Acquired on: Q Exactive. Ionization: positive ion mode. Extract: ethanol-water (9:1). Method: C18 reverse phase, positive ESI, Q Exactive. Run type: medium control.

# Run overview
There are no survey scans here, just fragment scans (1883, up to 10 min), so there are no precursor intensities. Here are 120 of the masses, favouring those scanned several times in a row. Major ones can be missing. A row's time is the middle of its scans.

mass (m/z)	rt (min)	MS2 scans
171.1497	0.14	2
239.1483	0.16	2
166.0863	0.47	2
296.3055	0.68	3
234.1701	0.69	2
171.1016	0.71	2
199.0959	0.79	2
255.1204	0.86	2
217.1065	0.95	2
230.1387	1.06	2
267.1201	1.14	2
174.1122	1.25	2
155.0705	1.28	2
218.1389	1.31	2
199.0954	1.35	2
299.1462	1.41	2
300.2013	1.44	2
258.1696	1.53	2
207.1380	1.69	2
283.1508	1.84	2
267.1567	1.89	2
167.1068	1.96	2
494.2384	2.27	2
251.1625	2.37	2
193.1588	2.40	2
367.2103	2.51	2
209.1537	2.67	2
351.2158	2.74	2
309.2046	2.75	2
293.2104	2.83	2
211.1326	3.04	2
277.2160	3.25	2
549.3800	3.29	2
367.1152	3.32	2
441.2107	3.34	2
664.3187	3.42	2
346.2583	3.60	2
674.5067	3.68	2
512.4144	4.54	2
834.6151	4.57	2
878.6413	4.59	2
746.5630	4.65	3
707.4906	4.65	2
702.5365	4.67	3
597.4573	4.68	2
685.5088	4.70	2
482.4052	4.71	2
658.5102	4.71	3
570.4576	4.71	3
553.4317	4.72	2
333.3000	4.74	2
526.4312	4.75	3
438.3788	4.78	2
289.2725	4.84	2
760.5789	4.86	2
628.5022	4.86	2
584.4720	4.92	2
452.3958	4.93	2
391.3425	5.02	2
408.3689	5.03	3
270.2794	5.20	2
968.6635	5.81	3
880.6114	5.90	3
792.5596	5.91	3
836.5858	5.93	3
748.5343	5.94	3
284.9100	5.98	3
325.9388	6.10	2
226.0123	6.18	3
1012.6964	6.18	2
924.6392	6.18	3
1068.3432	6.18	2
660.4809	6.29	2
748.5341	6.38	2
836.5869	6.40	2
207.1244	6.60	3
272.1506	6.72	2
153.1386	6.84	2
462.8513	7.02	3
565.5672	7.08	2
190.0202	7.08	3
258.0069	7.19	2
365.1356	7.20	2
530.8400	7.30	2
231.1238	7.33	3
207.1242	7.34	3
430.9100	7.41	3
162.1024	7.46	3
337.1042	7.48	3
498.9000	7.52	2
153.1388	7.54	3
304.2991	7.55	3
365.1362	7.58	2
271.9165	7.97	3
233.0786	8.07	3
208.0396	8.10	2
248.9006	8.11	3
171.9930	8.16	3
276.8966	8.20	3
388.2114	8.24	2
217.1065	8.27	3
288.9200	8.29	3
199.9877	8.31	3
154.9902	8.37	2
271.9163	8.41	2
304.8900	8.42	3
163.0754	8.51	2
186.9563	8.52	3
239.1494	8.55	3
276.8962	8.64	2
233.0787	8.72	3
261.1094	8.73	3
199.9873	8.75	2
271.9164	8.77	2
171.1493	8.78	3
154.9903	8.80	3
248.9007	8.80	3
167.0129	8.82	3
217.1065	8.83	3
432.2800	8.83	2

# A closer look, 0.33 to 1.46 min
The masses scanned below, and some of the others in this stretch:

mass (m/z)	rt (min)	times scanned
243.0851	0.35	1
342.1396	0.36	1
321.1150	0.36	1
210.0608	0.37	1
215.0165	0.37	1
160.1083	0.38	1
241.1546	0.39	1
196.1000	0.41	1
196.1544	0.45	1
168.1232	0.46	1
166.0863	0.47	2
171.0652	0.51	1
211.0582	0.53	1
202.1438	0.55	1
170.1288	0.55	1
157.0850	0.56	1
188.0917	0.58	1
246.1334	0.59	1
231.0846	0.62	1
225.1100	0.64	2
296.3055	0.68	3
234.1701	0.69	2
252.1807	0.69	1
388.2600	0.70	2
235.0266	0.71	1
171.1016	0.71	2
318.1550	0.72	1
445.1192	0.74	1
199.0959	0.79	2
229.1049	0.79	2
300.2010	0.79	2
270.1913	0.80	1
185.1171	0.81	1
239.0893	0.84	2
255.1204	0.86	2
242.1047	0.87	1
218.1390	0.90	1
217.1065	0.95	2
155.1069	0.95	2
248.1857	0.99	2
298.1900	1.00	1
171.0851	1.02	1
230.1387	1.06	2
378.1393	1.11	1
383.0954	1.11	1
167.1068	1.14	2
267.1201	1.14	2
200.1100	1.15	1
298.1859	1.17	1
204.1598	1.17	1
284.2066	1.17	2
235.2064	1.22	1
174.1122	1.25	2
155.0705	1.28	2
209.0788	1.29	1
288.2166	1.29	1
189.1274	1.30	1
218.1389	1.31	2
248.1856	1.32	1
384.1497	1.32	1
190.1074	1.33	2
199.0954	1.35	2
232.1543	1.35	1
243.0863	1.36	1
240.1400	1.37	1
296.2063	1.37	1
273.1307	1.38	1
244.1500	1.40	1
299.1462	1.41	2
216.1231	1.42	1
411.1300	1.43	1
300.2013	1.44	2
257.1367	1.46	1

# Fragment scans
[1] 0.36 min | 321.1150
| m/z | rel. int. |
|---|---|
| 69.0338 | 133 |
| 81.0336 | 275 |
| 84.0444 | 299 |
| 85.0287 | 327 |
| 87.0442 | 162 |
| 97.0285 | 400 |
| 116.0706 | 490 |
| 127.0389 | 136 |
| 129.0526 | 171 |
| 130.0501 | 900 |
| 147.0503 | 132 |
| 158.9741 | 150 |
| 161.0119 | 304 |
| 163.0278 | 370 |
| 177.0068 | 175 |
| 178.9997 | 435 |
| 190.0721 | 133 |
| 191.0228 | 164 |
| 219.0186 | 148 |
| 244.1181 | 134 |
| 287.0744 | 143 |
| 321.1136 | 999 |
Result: By mass alone: 116.0706 C5H10NO2+, 87.0442 C4H7O2+, 85.0287 C4H5O2+, 84.0444 C4H6NO+, 81.0336 C5H5O+. Possible markers: 84.0444 (glutamate or glutamine fragment).

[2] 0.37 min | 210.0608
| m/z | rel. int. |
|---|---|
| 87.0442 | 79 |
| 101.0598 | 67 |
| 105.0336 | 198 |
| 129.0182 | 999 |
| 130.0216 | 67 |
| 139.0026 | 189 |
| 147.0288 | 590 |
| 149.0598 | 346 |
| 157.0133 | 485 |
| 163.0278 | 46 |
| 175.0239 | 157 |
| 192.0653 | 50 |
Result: Neutral losses: H2O + NH3 to 175.0239. [M+NH4]+ of C6H8O7, probably Citric acid, O=C(O)CC(O)(CC(=O)O)C(=O)O. Likely class: Carboxylic acids and derivatives.
Ranked candidates for C6H8O7 [M+NH4]+: Citric acid, O=C(O)CC(O)(CC(=O)O)C(=O)O (71%); 2-(dioxiran-3-ylmethyl)-2-hydroxybutanedioic acid, O=C(O)CC(O)(CC1OO1)C(=O)O (11%); 2-[(3R)-3,5,5-trihydroxy-2-oxooxolan-3-yl]acetic acid, O=C(O)CC1(O)CC(O)(O)OC1=O (4%); 2-(1-hydroperoxyethenyl)-2-hydroxybutanedioic acid, C=C(OO)C(O)(CC(=O)O)C(=O)O (4%); other (10%)

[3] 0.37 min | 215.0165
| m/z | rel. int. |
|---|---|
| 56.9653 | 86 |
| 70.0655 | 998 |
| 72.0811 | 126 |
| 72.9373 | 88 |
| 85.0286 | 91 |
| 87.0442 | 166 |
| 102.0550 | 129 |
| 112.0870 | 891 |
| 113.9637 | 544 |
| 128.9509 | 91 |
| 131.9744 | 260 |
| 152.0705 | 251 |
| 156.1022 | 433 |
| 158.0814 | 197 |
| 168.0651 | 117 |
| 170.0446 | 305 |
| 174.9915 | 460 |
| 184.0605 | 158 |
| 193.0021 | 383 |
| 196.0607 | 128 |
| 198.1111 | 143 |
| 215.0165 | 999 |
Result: Appears at about the same time as scan 2, and together they fit one molecule, C6H8O7, as [M+NH4]+ there and [M+Na]+ here. From this scan alone: By mass alone: 87.0442 C4H7O2+, 85.0286 C4H5O2+.

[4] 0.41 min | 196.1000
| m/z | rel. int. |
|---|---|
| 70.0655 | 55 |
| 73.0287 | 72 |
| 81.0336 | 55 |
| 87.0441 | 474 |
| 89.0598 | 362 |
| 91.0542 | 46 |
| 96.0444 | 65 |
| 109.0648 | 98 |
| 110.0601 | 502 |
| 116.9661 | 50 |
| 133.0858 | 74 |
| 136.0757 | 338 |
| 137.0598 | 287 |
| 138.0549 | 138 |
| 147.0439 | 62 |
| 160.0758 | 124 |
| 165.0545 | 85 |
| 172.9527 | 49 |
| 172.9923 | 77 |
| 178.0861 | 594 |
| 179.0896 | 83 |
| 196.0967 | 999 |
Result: By mass alone: 89.0598 C4H9O2+. Possible markers: 89.0598 (polyethylene glycol unit).

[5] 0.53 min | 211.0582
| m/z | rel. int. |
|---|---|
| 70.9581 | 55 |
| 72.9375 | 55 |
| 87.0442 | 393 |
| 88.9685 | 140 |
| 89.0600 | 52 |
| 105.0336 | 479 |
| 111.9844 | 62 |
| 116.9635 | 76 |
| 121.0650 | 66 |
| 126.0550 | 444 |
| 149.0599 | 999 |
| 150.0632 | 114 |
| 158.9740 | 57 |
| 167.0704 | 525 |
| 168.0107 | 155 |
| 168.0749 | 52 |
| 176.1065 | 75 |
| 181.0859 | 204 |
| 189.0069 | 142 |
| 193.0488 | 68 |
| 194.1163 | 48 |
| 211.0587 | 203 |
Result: The ion is C8H12NaO5+. This ion alone may not settle the call. Some main peaks are unassigned, so the spectrum may be mixed.

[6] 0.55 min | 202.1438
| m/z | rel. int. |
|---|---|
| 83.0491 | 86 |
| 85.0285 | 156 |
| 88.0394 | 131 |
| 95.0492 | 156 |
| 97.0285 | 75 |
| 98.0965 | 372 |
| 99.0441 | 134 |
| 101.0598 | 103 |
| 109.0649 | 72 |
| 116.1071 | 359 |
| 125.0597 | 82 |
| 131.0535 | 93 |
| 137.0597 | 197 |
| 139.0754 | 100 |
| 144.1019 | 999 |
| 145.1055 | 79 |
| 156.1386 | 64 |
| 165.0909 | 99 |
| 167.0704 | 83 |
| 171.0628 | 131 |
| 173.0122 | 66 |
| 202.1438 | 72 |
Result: Likely formula C10H19NO3 ([M+H]+, ion C10H20NO3+). Likely class: Carboxylic acids and derivatives.
Ranked candidates for C10H19NO3 [M+H]+: CC(=O)CC(C)NC(C(=O)O)C(C)C (14%); other (86%)

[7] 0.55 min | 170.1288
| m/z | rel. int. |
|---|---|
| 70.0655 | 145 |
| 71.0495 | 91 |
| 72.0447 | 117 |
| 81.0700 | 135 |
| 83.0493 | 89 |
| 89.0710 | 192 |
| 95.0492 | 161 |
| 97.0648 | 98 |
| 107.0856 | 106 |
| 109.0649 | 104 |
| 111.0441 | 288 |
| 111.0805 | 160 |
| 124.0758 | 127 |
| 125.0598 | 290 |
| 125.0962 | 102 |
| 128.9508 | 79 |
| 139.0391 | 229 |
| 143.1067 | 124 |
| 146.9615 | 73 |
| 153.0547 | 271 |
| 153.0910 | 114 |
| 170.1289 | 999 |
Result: Ion formula probably C8H16N3O+. This spectrum alone may not be enough to confirm it.

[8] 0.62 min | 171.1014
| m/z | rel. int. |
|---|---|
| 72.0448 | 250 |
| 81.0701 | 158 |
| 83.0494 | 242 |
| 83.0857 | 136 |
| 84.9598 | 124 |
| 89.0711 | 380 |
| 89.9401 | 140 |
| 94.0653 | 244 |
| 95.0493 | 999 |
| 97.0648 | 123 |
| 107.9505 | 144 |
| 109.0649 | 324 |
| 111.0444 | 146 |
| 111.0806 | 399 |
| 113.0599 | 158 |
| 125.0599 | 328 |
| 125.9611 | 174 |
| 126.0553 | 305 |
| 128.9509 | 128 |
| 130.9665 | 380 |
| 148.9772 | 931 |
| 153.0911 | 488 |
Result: Likely formula C9H14O3 ([M+H]+, ion C9H15O3+).

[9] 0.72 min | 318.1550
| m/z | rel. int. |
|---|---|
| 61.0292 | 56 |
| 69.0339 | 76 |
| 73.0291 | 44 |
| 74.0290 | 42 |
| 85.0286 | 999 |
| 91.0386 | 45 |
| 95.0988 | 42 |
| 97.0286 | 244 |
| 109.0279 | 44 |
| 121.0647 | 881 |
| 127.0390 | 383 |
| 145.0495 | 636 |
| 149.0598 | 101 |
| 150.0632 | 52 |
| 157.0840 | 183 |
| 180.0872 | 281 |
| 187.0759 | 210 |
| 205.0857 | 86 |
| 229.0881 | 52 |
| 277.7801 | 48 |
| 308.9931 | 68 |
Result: The ion is C14H24NO7+. Likely class: Organooxygen compounds.

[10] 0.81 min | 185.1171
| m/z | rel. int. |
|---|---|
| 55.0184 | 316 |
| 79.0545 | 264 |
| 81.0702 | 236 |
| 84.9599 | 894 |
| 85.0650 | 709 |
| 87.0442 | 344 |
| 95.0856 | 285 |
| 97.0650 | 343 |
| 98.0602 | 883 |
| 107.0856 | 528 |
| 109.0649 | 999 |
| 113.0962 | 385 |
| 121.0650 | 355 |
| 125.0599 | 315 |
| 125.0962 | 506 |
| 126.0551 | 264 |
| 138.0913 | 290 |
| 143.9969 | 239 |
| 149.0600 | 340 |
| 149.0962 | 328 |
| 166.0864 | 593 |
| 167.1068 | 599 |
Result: Likely formula C10H16O3 ([M+H]+, ion C10H17O3+).

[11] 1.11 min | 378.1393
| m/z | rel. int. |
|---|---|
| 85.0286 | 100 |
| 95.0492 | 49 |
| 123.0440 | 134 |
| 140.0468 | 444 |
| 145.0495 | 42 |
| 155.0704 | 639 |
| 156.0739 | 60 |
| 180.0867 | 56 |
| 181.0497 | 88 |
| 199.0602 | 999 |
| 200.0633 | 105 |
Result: Glucosyringic acid, COc1cc(C(=O)O)cc(OC)c1OC1OC(CO)C(O)C(O)C1O or a close isomer (C15H20O10, [M+NH4]+). Likely class: Tannins.
Ranked candidates for C15H20O10 [M+NH4]+: Glucosyringic acid, COc1cc(C(=O)O)cc(OC)c1OC1OC(CO)C(O)C(O)C1O (40%); Benzoic acid + 1O, 2MeO, O-Hex, COc1cc(C(=O)OC2OC(CO)C(O)C(O)C2O)cc(OC)c1O (12%); other (48%)

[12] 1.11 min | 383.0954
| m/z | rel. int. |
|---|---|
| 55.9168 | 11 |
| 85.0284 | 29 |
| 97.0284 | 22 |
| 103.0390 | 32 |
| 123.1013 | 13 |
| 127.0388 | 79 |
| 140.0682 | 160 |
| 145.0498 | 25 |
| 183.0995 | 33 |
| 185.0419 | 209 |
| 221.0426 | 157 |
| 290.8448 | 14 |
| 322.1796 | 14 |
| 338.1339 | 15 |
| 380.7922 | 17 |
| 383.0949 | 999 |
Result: Comes out with scan 11, and the two masses fit one molecule, C15H20O10, as [M+NH4]+ there and [M+Na]+ here. So this ion is probably C15H20NaO10+.
Ranked candidates for C15H20O10 [M+Na]+: Glucosyringic acid, COc1cc(C(=O)O)cc(OC)c1OC1OC(CO)C(O)C(O)C1O (6%); Benzoic acid + 1O, 2MeO, O-Hex, COc1cc(C(=O)OC2OC(CO)C(O)C(O)C2O)cc(OC)c1O (4%); other (90%)

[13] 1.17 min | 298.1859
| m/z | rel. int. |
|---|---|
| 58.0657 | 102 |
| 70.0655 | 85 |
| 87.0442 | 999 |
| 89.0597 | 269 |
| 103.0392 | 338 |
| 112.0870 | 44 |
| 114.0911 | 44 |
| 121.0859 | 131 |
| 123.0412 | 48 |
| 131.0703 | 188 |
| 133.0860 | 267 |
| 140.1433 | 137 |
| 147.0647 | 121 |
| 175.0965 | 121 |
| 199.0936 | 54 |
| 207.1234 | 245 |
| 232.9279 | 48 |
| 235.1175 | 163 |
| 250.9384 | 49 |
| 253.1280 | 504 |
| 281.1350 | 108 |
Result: Likely formula C12H24O7 ([M+NH4]+, ion C12H28NO7+). Likely class: Carboxylic acids and derivatives.
Ranked candidates for C12H24O7 [M+NH4]+: CCOC(=O)COCCOCCOCCOCCO (48%); other (52%)

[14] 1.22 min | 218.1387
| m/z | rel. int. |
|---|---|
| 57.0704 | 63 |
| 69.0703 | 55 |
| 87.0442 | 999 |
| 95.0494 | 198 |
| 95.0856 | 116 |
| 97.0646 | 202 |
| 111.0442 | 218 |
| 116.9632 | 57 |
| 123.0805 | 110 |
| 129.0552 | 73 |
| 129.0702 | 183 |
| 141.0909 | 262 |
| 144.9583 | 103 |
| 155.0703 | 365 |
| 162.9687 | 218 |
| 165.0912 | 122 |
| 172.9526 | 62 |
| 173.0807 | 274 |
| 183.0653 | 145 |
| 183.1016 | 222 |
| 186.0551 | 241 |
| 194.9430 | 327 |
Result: Likely formula C10H16O4 ([M+NH4]+, ion C10H20NO4+).

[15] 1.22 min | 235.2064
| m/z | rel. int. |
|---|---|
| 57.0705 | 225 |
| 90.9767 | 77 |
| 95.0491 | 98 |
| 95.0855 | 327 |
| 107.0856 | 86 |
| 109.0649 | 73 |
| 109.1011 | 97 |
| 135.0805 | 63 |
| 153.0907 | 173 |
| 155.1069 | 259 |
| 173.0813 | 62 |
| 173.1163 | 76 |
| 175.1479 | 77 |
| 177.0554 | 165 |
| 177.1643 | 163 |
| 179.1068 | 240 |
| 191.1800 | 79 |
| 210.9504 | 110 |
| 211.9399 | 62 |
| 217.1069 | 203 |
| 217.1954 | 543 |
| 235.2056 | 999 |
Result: Neutral losses: H2O to 217.1954. Ion formula probably C16H27O+.

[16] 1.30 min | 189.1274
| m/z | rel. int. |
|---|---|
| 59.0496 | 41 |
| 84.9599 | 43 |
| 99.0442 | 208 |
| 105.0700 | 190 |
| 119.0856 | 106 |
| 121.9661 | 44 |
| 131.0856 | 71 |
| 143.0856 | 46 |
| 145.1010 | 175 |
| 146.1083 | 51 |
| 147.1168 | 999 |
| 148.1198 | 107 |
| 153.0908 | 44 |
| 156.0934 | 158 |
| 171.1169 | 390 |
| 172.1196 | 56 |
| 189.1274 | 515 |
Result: The ion is C13H17O+.

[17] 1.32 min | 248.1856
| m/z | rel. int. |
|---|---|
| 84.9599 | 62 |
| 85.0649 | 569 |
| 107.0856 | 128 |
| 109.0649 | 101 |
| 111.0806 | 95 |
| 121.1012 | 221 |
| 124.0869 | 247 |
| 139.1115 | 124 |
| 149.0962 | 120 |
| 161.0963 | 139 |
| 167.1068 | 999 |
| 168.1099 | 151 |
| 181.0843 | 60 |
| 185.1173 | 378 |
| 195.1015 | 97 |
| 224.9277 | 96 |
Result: Likely formula C12H22O4 ([M+NH4]+, ion C12H26NO4+).

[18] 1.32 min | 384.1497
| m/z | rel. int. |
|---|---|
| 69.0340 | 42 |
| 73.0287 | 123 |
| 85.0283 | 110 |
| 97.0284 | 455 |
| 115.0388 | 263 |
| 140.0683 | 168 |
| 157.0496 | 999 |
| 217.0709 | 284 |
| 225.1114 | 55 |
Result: Likely formula C14H22O11 ([M+NH4]+, ion C14H26NO11+). Likely class: Organooxygen compounds.

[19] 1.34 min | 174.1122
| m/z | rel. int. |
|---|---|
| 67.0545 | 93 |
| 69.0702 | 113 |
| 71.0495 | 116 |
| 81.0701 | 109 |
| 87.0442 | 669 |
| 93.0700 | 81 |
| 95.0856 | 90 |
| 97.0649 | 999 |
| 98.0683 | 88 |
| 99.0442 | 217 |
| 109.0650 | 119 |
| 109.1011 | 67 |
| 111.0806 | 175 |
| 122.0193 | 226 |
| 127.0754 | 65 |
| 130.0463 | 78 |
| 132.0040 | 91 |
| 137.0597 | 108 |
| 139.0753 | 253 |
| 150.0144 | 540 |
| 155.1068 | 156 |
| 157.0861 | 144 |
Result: Likely formula C8H12O3 ([M+NH4]+, ion C8H16NO3+).

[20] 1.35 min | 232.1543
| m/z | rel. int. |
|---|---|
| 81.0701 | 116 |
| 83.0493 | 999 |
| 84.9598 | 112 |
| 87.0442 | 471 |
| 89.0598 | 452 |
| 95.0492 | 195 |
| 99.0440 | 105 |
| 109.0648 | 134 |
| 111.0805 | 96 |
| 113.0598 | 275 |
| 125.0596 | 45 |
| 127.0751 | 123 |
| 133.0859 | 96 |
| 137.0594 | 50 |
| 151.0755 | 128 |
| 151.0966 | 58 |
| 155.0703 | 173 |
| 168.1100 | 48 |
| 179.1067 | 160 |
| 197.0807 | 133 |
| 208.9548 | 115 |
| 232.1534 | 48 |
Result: Likely formula C11H18O4 ([M+NH4]+, ion C11H22NO4+).

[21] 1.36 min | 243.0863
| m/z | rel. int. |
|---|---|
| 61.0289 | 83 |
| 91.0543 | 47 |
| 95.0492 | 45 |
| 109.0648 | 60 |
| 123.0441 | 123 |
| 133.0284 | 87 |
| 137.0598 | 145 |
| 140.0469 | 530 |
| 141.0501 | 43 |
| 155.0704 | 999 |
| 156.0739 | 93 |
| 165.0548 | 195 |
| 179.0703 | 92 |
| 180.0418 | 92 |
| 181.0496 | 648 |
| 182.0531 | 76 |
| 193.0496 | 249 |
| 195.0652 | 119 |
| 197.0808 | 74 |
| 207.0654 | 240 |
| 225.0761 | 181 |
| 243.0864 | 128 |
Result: Likely formula C11H14O6 ([M+H]+, ion C11H15O6+). Likely class: Organooxygen compounds.
Ranked candidates for C11H14O6 [M+H]+: 2,3-dihydroxy-1-(4-hydroxy-3,5-dimethoxyphenyl)propan-1-one, COc1cc(C(=O)C(O)CO)cc(OC)c1O (48%); methyl 2-hydroxy-2-(4-hydroxy-3,5-dimethoxyphenyl)acetate, COC(=O)C(O)c1cc(OC)c(O)c(OC)c1 (4%); other (48%)

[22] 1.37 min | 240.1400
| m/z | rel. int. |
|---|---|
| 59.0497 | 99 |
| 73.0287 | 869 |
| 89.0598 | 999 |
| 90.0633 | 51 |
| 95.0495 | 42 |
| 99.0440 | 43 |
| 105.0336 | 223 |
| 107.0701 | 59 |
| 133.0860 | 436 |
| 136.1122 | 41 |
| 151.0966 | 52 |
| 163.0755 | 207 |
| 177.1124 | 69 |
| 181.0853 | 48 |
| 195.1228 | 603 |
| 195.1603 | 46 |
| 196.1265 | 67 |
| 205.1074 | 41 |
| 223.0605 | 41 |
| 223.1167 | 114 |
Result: By mass alone: 59.0497 C3H7O+.

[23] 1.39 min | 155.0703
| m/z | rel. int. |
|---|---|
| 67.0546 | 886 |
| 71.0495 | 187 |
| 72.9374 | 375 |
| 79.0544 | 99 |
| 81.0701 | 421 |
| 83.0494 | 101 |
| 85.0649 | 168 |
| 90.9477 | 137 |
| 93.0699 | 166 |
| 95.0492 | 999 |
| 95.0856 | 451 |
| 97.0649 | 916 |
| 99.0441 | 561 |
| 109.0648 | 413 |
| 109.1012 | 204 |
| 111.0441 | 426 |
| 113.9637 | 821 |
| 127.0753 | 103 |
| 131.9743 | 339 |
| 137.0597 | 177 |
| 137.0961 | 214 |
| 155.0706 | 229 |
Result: The ion is C8H11O3+.

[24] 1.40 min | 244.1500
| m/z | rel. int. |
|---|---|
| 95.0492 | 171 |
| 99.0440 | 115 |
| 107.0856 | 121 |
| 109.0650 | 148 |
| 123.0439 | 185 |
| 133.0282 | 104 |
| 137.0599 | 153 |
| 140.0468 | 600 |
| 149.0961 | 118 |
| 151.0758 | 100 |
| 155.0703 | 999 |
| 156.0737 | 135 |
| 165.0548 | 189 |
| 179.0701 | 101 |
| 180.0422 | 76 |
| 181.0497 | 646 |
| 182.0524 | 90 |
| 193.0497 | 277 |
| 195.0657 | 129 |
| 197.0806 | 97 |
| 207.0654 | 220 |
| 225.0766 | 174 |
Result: By mass alone: 109.0650 C7H9O+.

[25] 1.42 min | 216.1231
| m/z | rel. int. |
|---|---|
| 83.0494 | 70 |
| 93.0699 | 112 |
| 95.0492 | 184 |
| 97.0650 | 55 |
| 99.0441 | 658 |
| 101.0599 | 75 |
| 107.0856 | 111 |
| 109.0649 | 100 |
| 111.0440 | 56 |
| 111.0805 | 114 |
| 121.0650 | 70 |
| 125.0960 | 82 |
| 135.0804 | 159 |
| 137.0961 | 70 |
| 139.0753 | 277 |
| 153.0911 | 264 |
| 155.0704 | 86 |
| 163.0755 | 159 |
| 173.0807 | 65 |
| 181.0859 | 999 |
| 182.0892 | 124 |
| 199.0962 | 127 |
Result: Likely formula C10H14O4 ([M+NH4]+, ion C10H18NO4+).
Ranked candidates for C10H14O4 [M+NH4]+: 1-(2-methyl-5-oxooxolan-2-yl)pentane-1,4-dione, CC(=O)CCC(=O)C1(C)CCC(=O)O1 (23%); CC1C2OC3(C)CC(=O)C1CC3(O)O2 (3%); other (74%)

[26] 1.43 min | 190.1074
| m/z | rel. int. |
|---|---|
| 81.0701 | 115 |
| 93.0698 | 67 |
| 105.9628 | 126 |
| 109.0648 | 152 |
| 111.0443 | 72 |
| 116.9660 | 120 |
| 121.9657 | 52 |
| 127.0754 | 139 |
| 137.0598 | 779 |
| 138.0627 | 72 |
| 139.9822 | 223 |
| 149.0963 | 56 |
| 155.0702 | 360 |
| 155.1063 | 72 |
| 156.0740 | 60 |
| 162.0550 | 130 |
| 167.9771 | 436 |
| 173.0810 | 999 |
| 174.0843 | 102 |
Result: Likely formula C8H12O4 ([M+NH4]+, ion C8H16NO4+).

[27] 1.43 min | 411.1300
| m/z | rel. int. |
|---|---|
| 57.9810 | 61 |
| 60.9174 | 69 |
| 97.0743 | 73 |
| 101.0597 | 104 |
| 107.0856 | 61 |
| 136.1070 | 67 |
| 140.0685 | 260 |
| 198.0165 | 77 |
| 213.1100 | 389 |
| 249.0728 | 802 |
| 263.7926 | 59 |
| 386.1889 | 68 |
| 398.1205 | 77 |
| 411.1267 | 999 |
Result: Ion formula probably C19H23O10+. This scan alone may not settle the call.

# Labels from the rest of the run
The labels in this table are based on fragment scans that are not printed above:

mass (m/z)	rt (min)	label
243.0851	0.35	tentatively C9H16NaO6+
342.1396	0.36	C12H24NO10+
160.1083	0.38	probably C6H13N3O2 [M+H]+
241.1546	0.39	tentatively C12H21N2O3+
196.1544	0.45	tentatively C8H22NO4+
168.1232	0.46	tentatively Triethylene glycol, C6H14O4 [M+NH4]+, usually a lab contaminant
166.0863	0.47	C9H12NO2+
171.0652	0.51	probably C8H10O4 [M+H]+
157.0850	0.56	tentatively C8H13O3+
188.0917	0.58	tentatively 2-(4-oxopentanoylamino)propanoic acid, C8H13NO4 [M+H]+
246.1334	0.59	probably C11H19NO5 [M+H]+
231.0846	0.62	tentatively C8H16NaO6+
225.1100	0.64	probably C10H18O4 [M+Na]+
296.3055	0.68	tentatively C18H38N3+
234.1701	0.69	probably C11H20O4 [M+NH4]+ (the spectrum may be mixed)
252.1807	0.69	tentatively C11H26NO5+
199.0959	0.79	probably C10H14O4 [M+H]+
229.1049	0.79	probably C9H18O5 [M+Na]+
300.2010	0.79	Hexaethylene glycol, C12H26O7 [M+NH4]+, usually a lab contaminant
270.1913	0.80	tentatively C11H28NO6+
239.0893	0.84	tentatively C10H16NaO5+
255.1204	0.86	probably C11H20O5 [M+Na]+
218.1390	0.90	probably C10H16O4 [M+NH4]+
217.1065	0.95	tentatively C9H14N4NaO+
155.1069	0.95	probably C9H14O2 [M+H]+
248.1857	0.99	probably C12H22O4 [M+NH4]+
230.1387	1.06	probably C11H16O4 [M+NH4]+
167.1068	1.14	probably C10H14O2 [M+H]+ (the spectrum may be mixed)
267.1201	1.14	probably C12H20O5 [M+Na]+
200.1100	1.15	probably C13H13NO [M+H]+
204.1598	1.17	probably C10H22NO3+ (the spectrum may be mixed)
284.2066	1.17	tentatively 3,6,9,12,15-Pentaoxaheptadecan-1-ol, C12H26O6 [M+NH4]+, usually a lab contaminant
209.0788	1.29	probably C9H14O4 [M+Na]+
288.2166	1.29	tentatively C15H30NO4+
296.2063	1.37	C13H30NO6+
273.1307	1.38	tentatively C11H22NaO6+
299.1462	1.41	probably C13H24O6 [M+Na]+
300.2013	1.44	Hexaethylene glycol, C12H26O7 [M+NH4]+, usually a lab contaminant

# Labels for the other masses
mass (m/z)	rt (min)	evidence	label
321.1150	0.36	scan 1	unknown
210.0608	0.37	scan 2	likely Citric acid, C6H8O7 [M+NH4]+
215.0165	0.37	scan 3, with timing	probably [M+Na]+ of the molecule that gives 210.0608 (likely Citric acid)
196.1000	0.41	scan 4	unknown
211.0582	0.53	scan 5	probably C8H12NaO5+ (the spectrum may be mixed)
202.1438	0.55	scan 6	probably C10H19NO3 [M+H]+
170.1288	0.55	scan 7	tentatively C8H16N3O+
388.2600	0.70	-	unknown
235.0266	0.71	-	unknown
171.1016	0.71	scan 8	probably C9H14O3 [M+H]+
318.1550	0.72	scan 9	C14H24NO7+
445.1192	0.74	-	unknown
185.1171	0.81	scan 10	probably C10H16O3 [M+H]+
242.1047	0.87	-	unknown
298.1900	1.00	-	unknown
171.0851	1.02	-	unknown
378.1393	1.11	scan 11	Glucosyringic acid or an isomer, C15H20O10 [M+NH4]+
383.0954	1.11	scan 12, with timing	probably [M+Na]+ of the molecule that gives 378.1393 (Glucosyringic acid or an isomer)
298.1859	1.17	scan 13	probably C12H24O7 [M+NH4]+
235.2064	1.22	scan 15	tentatively C16H27O+
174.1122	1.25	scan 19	probably C8H12O3 [M+NH4]+
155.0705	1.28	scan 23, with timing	probably [M+H-H2O]+ of the molecule that gives 190.1074 (C8H12O4)
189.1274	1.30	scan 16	C13H17O+
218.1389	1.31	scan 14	probably C10H16O4 [M+NH4]+
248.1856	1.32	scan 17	probably C12H22O4 [M+NH4]+
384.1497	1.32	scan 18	probably C14H22O11 [M+NH4]+
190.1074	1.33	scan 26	probably C8H12O4 [M+NH4]+
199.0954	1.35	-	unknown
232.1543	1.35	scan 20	probably C11H18O4 [M+NH4]+
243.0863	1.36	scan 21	probably C11H14O6 [M+H]+
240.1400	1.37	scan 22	unknown
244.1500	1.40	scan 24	unknown
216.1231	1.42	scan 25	probably C10H14O4 [M+NH4]+
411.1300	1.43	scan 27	tentatively C19H23O10+
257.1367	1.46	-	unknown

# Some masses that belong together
- At 0.37 min, 2 masses probably come from one molecule, likely Citric acid (C6H8O7): 210.0608 [M+NH4]+ and 215.0165 [M+Na]+.
- At 1.11 min, 2 masses probably come from one molecule, Glucosyringic acid or an isomer (C15H20O10): 378.1393 [M+NH4]+ and 383.0954 [M+Na]+.
- At 1.33 min, 2 masses probably come from one molecule, C8H12O4: 190.1074 [M+NH4]+ and 155.0705 [M+H-H2O]+.